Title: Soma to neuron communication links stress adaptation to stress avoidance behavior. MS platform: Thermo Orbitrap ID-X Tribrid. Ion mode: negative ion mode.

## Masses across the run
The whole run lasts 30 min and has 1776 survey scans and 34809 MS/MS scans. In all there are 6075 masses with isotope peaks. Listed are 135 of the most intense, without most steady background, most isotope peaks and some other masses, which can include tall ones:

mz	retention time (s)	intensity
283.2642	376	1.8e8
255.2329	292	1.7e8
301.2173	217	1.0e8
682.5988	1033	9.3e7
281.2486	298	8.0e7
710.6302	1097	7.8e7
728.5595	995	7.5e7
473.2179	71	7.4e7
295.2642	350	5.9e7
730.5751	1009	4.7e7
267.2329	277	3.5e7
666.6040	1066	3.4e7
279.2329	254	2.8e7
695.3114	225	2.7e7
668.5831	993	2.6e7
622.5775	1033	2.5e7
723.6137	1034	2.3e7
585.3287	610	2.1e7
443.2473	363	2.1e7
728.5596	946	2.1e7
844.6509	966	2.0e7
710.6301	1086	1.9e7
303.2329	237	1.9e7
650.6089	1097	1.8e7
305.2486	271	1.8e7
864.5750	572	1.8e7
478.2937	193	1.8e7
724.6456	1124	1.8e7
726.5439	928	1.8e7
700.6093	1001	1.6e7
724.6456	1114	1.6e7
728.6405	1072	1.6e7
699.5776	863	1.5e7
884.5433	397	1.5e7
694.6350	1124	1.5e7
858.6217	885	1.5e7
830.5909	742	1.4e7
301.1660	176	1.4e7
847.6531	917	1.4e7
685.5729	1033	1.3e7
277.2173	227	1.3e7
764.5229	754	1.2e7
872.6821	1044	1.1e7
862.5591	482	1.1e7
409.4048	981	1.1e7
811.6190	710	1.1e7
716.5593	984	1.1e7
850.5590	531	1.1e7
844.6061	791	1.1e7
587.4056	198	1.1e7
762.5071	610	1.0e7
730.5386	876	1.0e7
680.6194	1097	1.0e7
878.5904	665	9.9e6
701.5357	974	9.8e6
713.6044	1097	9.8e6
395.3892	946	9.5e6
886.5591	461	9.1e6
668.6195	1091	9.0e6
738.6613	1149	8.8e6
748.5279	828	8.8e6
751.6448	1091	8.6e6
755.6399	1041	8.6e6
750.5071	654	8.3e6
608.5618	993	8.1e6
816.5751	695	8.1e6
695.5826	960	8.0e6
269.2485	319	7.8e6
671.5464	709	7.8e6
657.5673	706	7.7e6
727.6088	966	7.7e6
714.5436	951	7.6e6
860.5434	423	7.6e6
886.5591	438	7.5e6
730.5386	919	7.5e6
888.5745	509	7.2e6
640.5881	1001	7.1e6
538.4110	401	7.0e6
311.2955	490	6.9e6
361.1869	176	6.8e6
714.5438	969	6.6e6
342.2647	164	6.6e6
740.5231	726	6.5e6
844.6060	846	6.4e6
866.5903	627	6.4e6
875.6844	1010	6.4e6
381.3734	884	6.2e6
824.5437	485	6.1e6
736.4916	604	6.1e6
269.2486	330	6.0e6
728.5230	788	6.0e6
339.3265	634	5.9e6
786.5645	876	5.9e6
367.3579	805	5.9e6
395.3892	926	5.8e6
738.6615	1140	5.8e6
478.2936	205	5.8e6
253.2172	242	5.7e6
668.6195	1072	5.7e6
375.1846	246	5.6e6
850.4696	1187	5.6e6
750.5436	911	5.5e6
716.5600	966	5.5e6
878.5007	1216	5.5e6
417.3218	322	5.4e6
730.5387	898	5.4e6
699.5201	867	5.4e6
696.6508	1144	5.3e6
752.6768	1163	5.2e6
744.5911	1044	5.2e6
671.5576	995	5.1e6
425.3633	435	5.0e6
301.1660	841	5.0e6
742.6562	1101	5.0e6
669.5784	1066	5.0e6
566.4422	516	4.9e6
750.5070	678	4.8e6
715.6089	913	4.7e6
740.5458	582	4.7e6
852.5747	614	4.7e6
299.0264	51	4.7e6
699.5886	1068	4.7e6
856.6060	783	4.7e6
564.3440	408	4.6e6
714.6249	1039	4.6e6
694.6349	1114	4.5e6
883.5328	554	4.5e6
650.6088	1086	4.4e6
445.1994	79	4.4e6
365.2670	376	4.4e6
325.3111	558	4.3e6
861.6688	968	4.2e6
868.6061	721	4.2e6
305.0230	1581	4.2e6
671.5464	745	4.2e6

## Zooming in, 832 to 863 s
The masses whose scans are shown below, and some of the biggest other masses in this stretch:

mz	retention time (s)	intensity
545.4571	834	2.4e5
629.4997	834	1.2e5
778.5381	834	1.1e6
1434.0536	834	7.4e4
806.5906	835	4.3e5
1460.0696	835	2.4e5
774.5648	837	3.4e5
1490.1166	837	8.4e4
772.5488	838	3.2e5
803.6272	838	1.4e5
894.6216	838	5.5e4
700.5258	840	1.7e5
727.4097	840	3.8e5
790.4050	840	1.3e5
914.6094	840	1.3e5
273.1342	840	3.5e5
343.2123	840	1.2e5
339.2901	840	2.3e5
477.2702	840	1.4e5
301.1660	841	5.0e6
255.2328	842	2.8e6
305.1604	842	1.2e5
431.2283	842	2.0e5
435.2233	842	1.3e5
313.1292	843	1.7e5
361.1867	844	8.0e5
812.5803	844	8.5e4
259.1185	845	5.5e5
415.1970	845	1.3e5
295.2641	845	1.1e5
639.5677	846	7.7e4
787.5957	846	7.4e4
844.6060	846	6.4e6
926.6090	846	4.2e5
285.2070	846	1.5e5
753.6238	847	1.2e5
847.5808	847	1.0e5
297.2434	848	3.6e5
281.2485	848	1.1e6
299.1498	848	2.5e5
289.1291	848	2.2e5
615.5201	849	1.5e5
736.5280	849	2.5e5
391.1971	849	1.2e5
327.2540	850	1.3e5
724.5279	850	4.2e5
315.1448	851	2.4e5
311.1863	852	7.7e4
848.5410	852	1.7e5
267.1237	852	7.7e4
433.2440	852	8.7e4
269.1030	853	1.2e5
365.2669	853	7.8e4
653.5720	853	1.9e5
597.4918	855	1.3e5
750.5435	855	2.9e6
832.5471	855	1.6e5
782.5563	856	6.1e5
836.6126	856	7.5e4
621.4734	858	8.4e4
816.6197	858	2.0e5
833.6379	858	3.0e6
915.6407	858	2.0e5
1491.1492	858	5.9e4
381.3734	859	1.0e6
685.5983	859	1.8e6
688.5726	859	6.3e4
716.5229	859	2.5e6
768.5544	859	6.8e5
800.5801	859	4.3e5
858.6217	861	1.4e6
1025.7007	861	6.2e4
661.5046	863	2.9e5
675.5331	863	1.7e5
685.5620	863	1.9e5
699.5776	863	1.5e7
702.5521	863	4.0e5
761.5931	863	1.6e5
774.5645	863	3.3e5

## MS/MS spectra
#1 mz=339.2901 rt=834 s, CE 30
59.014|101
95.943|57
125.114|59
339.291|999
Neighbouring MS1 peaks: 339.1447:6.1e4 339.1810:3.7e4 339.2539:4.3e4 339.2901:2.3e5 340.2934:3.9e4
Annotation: Best ion formula, uncertain: C21H39O3-.

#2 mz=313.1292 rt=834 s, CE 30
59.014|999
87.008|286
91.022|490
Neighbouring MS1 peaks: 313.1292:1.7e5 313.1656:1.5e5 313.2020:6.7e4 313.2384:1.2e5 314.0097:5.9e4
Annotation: Best ion formula, uncertain: C15H21O7-. This scan alone may not settle the call. The spectrum may be mixed.
Fragment ions:
  59.014 C2H3O2-
  87.008 C3H3O3-

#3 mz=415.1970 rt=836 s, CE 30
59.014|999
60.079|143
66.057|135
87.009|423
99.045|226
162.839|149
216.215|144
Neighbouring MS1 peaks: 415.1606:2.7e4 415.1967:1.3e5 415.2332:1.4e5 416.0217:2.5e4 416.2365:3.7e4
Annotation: Best ion formula, uncertain: C20H31O9-. The spectrum may be mixed.
Fragment ions:
  59.014 C2H3O2-
  87.009 C3H3O3-
  99.045 C5H7O2-

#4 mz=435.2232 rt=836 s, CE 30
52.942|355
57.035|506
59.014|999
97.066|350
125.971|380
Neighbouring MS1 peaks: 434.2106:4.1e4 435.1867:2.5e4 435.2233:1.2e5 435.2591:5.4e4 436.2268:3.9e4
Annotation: Best ion formula, uncertain: C20H35O10-. This scan alone may not settle the call.
Fragment ions:
  57.035 C3H5O-
  59.014 C2H3O2-
  97.066 C6H9O-

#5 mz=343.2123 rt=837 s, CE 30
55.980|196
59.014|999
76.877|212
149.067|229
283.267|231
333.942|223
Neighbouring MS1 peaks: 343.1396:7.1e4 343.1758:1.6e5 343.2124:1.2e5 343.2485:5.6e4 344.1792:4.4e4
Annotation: Best ion formula, uncertain: C18H31O6-. The spectrum may be mixed.

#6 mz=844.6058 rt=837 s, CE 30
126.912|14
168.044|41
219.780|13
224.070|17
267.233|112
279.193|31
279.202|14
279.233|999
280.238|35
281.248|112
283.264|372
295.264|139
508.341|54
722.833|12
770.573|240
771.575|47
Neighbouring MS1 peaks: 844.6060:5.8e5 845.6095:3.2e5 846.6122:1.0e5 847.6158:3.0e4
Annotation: Fragments are those of a phosphatidylcholine. Mass fits PC 18:0_18:2, C44H84NO8P, as [M+CH3COO]-. Chain lengths come from the fragments; sn-positions and double-bond positions are open.
Fragment ions:
  168.044 C4H11NO4P-
  267.233 C17H31O2-
  279.233 C18H31O2-
  281.248 C18H33O2-
  283.264 C18H35O2-
  295.264 C19H35O2-
  508.341 C25H51NO7P-

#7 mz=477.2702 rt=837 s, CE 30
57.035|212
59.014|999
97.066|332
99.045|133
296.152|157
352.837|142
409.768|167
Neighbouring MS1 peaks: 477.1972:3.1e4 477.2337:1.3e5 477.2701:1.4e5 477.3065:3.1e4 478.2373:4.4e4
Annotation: Ion formula C23H41O10-; adduct and structure open. Another ion of the same compound would help confirm this.
Fragment ions:
  57.035 C3H5O-
  59.014 C2H3O2-
  97.066 C6H9O-
  99.045 C5H7O2-

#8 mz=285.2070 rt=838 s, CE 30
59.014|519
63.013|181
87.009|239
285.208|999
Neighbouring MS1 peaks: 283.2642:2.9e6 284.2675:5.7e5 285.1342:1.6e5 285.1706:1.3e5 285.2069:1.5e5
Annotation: Ion formula C16H29O4-; adduct and structure open.
Fragment ions:
  59.014 C2H3O2-
  87.009 C3H3O3-
  285.208 precursor

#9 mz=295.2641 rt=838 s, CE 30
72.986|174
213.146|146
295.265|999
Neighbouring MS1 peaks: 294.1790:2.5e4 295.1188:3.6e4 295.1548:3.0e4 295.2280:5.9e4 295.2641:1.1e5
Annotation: Ion formula C19H35O2-; adduct and structure open. Possibly formed in the source. The spectrum may be mixed.

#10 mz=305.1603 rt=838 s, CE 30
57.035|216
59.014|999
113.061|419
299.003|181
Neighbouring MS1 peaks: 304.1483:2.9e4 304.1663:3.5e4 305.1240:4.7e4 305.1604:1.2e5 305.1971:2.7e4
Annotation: Best ion formula, uncertain: C14H25O7-. The spectrum may be mixed.
Fragment ions:
  57.035 C3H5O-
  59.014 C2H3O2-
  113.061 C6H9O2-

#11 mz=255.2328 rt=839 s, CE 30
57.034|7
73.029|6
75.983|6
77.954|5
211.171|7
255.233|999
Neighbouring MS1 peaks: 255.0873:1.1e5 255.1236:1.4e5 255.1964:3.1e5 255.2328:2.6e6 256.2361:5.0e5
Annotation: Ion formula C16H31O2-; adduct and structure open. Possibly formed in the source.
Fragment ions:
  57.034 C3H5O-
  73.029 C3H5O2-
  211.171 C13H23O2-
  255.233 precursor

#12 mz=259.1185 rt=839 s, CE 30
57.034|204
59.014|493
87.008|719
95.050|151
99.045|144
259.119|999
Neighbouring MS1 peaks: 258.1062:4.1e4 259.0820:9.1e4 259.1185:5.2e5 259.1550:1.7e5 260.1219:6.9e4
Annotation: Ion formula C12H19O6-; adduct and structure open.
Fragment ions:
  57.034 C3H5O-
  59.014 C2H3O2-
  87.008 C3H3O3-
  95.050 C6H7O-
  99.045 C5H7O2-
  259.119 precursor

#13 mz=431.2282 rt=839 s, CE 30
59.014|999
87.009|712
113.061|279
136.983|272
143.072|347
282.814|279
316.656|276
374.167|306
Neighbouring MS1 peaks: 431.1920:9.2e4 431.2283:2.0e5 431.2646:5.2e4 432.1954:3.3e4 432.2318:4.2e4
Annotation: Ion formula C21H35O9-; adduct and structure open.
Fragment ions:
  59.014 C2H3O2-
  87.009 C3H3O3-
  113.061 C6H9O2-
  143.072 C7H11O3-

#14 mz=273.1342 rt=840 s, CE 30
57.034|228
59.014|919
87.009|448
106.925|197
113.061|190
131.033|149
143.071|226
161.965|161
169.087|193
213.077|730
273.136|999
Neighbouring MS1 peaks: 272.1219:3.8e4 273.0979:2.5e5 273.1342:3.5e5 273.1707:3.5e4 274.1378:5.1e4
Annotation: Ion formula C13H21O6-; adduct and structure open.
Fragment ions:
  57.034 C3H5O-
  59.014 C2H3O2-
  87.009 C3H3O3-
  113.061 C6H9O2-
  143.071 C7H11O3-
  169.087 C9H13O3-
  213.077 C10H13O5-
  273.136 precursor

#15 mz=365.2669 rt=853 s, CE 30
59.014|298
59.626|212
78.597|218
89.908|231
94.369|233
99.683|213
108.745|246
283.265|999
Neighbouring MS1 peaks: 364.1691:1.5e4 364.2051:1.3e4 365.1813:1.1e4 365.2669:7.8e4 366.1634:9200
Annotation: Best ion formula, uncertain: C20H38NaO4-. Another ion of the same compound would help confirm this. Much of the strong signal is not assigned to this ion.

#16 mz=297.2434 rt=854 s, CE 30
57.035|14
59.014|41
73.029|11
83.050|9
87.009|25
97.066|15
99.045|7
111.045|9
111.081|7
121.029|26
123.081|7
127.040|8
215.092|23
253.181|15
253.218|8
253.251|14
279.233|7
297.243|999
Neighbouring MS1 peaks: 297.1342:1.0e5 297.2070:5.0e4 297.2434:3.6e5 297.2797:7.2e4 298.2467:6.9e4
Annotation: C18H33O3-; most likely C18H34O3 as [M-H]-. No structure assigned.
Fragment ions:
  57.035 C3H5O-
  59.014 C2H3O2-
  73.029 C3H5O2-
  83.050 C5H7O-
  87.009 C3H3O3-
  97.066 C6H9O-
  99.045 C5H7O2-
  111.045 C6H7O2-
  111.081 C7H11O-
  123.081 C8H11O-
  127.040 C6H7O3-
  253.181 C15H25O3-
  253.218 C16H29O2-
  279.233 C18H31O2-
  297.243 precursor

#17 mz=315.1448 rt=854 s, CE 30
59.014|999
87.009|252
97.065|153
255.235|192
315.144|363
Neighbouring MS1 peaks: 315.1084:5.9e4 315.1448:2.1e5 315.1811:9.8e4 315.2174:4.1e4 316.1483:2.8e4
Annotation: Best ion formula, uncertain: C15H23O7-. This scan alone may not settle the call. The spectrum may be mixed.
Fragment ions:
  59.014 C2H3O2-
  87.009 C3H3O3-
  97.065 C6H9O-
  315.144 precursor

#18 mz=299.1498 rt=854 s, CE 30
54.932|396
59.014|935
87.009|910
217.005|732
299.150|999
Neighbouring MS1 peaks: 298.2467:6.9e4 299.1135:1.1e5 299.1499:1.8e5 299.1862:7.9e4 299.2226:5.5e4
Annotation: Best ion formula, uncertain: C15H23O6-. This scan alone may not settle the call. The spectrum may be mixed.
Fragment ions:
  59.014 C2H3O2-
  87.009 C3H3O3-
  299.150 precursor

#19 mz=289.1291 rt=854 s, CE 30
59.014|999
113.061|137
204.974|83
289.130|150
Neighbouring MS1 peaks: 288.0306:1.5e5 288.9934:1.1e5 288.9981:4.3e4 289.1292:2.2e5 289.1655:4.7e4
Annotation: Ion formula C13H21O7-; adduct and structure open. This scan alone may not settle the call. The spectrum may be mixed.
Fragment ions:
  59.014 C2H3O2-
  113.061 C6H9O2-
  289.130 precursor

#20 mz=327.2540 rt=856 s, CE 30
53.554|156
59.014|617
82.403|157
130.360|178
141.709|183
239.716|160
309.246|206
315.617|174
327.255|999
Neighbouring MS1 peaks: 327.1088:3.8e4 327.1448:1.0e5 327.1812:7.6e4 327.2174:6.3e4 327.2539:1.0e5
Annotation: Ion formula C19H35O4-; adduct and structure open. The spectrum may be mixed.

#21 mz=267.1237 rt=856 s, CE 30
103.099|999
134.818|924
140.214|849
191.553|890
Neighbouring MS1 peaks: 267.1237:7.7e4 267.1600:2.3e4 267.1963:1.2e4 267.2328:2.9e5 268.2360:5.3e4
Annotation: Best ion formula, uncertain: C14H19O5-. Another ion of the same compound would help confirm this. The spectrum may be mixed.

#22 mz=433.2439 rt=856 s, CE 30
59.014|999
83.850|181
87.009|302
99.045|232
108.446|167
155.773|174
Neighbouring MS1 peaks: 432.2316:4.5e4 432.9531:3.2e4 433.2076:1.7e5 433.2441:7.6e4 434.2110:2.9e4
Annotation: Best ion formula, uncertain: C21H37O9-. This scan alone may not settle the call. The spectrum may be mixed.
Fragment ions:
  59.014 C2H3O2-
  87.009 C3H3O3-
  99.045 C5H7O2-

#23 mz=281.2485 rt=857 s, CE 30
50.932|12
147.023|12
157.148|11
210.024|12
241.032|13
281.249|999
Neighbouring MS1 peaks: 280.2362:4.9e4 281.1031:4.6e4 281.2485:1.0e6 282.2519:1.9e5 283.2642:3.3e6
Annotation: Ion formula C18H33O2-; adduct and structure open. Possibly formed in the source.

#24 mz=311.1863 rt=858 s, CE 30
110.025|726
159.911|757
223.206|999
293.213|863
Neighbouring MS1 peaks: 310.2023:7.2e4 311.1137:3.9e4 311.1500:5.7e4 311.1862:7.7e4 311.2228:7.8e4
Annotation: Best ion formula, uncertain: C17H27O5-. The spectrum may be mixed.

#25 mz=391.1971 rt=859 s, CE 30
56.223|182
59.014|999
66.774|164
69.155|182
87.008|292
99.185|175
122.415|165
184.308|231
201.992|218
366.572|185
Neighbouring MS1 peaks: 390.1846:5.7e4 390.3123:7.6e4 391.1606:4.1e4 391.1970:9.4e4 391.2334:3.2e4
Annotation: Best ion formula, uncertain: C18H31O9-.

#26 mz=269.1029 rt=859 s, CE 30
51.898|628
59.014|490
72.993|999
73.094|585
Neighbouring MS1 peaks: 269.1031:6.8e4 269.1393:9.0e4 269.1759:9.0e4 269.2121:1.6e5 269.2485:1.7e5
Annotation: Best ion formula, uncertain: C13H17O6-. The spectrum may be mixed.
Fragment ions:
  59.014 C2H3O2-
  72.993 C2HO3-

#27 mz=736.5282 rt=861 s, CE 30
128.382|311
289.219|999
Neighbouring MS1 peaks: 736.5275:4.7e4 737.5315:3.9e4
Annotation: Best ion formula, uncertain: C42H75NO7P-. Another ion of the same compound would help confirm this.

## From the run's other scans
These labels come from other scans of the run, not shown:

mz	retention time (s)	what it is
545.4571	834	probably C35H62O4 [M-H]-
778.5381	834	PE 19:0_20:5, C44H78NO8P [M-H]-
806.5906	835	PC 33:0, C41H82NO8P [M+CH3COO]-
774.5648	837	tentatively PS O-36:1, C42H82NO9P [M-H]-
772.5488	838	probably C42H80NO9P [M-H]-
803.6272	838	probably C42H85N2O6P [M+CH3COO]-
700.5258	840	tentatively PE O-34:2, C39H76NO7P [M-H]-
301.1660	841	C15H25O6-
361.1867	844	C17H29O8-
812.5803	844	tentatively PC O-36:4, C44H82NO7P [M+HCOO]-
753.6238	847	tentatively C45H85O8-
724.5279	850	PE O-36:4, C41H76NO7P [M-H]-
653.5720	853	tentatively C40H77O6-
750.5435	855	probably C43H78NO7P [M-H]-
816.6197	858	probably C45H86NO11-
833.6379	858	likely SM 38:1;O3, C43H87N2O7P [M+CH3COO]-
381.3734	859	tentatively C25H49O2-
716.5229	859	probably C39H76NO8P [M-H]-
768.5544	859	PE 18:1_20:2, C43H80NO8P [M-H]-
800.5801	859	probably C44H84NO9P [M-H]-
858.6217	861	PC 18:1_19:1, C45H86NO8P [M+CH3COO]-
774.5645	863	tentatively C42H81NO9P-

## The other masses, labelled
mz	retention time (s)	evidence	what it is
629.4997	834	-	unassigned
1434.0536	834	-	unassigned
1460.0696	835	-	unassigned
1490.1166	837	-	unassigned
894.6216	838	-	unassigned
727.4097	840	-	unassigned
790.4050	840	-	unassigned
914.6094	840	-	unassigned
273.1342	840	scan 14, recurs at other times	C13H21O6- (perhaps background, or a peak's tail)
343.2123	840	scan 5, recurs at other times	tentatively C18H31O6- (the spectrum may be mixed) (perhaps background, or a peak's tail)
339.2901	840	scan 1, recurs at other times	tentatively C21H39O3- (perhaps background, or a peak's tail)
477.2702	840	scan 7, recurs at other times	probably C23H41O10- (perhaps background, or a peak's tail)
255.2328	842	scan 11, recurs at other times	C16H31O2- (perhaps background, or a peak's tail)
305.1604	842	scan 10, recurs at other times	tentatively C14H25O7- (the spectrum may be mixed) (perhaps background, or a peak's tail)
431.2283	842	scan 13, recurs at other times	C21H35O9- (perhaps background, or a peak's tail)
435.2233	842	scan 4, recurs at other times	tentatively C20H35O10- (perhaps background, or a peak's tail)
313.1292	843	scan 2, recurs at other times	tentatively C15H21O7- (the spectrum may be mixed) (perhaps background, or a peak's tail)
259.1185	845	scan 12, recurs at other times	C12H19O6- (perhaps background, or a peak's tail)
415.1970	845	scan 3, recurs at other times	tentatively C20H31O9- (the spectrum may be mixed) (perhaps background, or a peak's tail)
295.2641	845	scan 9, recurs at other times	probably C19H35O2- (the spectrum may be mixed) (perhaps background, or a peak's tail)
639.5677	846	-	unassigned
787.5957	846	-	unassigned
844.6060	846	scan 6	PC 18:0_18:2, C44H84NO8P [M+CH3COO]-
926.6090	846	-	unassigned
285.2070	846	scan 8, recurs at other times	C16H29O4- (perhaps background, or a peak's tail)
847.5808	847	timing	probably [M+NO3]- of the molecule that gives 844.6060 (PC 18:0_18:2)
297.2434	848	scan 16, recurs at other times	probably C18H34O3 [M-H]- (perhaps background, or a peak's tail)
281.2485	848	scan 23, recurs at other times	probably C18H33O2- (perhaps background, or a peak's tail)
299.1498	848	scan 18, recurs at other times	tentatively C15H23O6- (the spectrum may be mixed) (perhaps background, or a peak's tail)
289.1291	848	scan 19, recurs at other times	probably C13H21O7- (the spectrum may be mixed) (perhaps background, or a peak's tail)
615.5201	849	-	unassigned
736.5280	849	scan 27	tentatively C42H75NO7P-
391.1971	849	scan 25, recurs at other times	tentatively C18H31O9- (perhaps background, or a peak's tail)
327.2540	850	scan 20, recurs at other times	probably C19H35O4- (the spectrum may be mixed) (perhaps background, or a peak's tail)
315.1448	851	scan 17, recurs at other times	tentatively C15H23O7- (the spectrum may be mixed) (perhaps background, or a peak's tail)
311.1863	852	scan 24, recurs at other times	tentatively C17H27O5- (the spectrum may be mixed) (perhaps background, or a peak's tail)
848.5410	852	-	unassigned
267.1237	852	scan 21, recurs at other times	tentatively C14H19O5- (the spectrum may be mixed) (perhaps background, or a peak's tail)
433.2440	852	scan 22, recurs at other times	tentatively C21H37O9- (the spectrum may be mixed) (perhaps background, or a peak's tail)
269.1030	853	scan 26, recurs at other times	tentatively C13H17O6- (the spectrum may be mixed) (perhaps background, or a peak's tail)
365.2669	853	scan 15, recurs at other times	tentatively C20H38NaO4- (the spectrum may be mixed) (perhaps background, or a peak's tail)
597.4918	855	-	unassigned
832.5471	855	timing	probably [M-H+CH3COONa]- of the molecule that gives 750.5435 (C43H78NO7P)
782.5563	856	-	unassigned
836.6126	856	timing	probably [M+NO3]- of the molecule that gives 833.6379 (likely SM 38:1;O3)
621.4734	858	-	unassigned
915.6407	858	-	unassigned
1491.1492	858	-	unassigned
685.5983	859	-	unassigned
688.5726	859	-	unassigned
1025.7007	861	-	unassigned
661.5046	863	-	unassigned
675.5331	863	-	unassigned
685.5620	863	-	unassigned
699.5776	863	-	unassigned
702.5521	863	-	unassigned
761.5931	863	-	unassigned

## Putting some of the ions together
- At 846 s, 2 masses probably come from one molecule, PC 18:0_18:2 (C44H84NO8P): 844.6060 [M+CH3COO]- and 847.5808 [M+NO3]-.
- At 855 s, 2 masses probably come from one molecule, C43H78NO7P: 750.5435 [M-H]- and 832.5471 [M-H+CH3COONa]-.
- At 858 s, 2 masses probably come from one molecule, likely SM 38:1;O3 (C43H87N2O7P): 833.6379 [M+CH3COO]- and 836.6126 [M+NO3]-.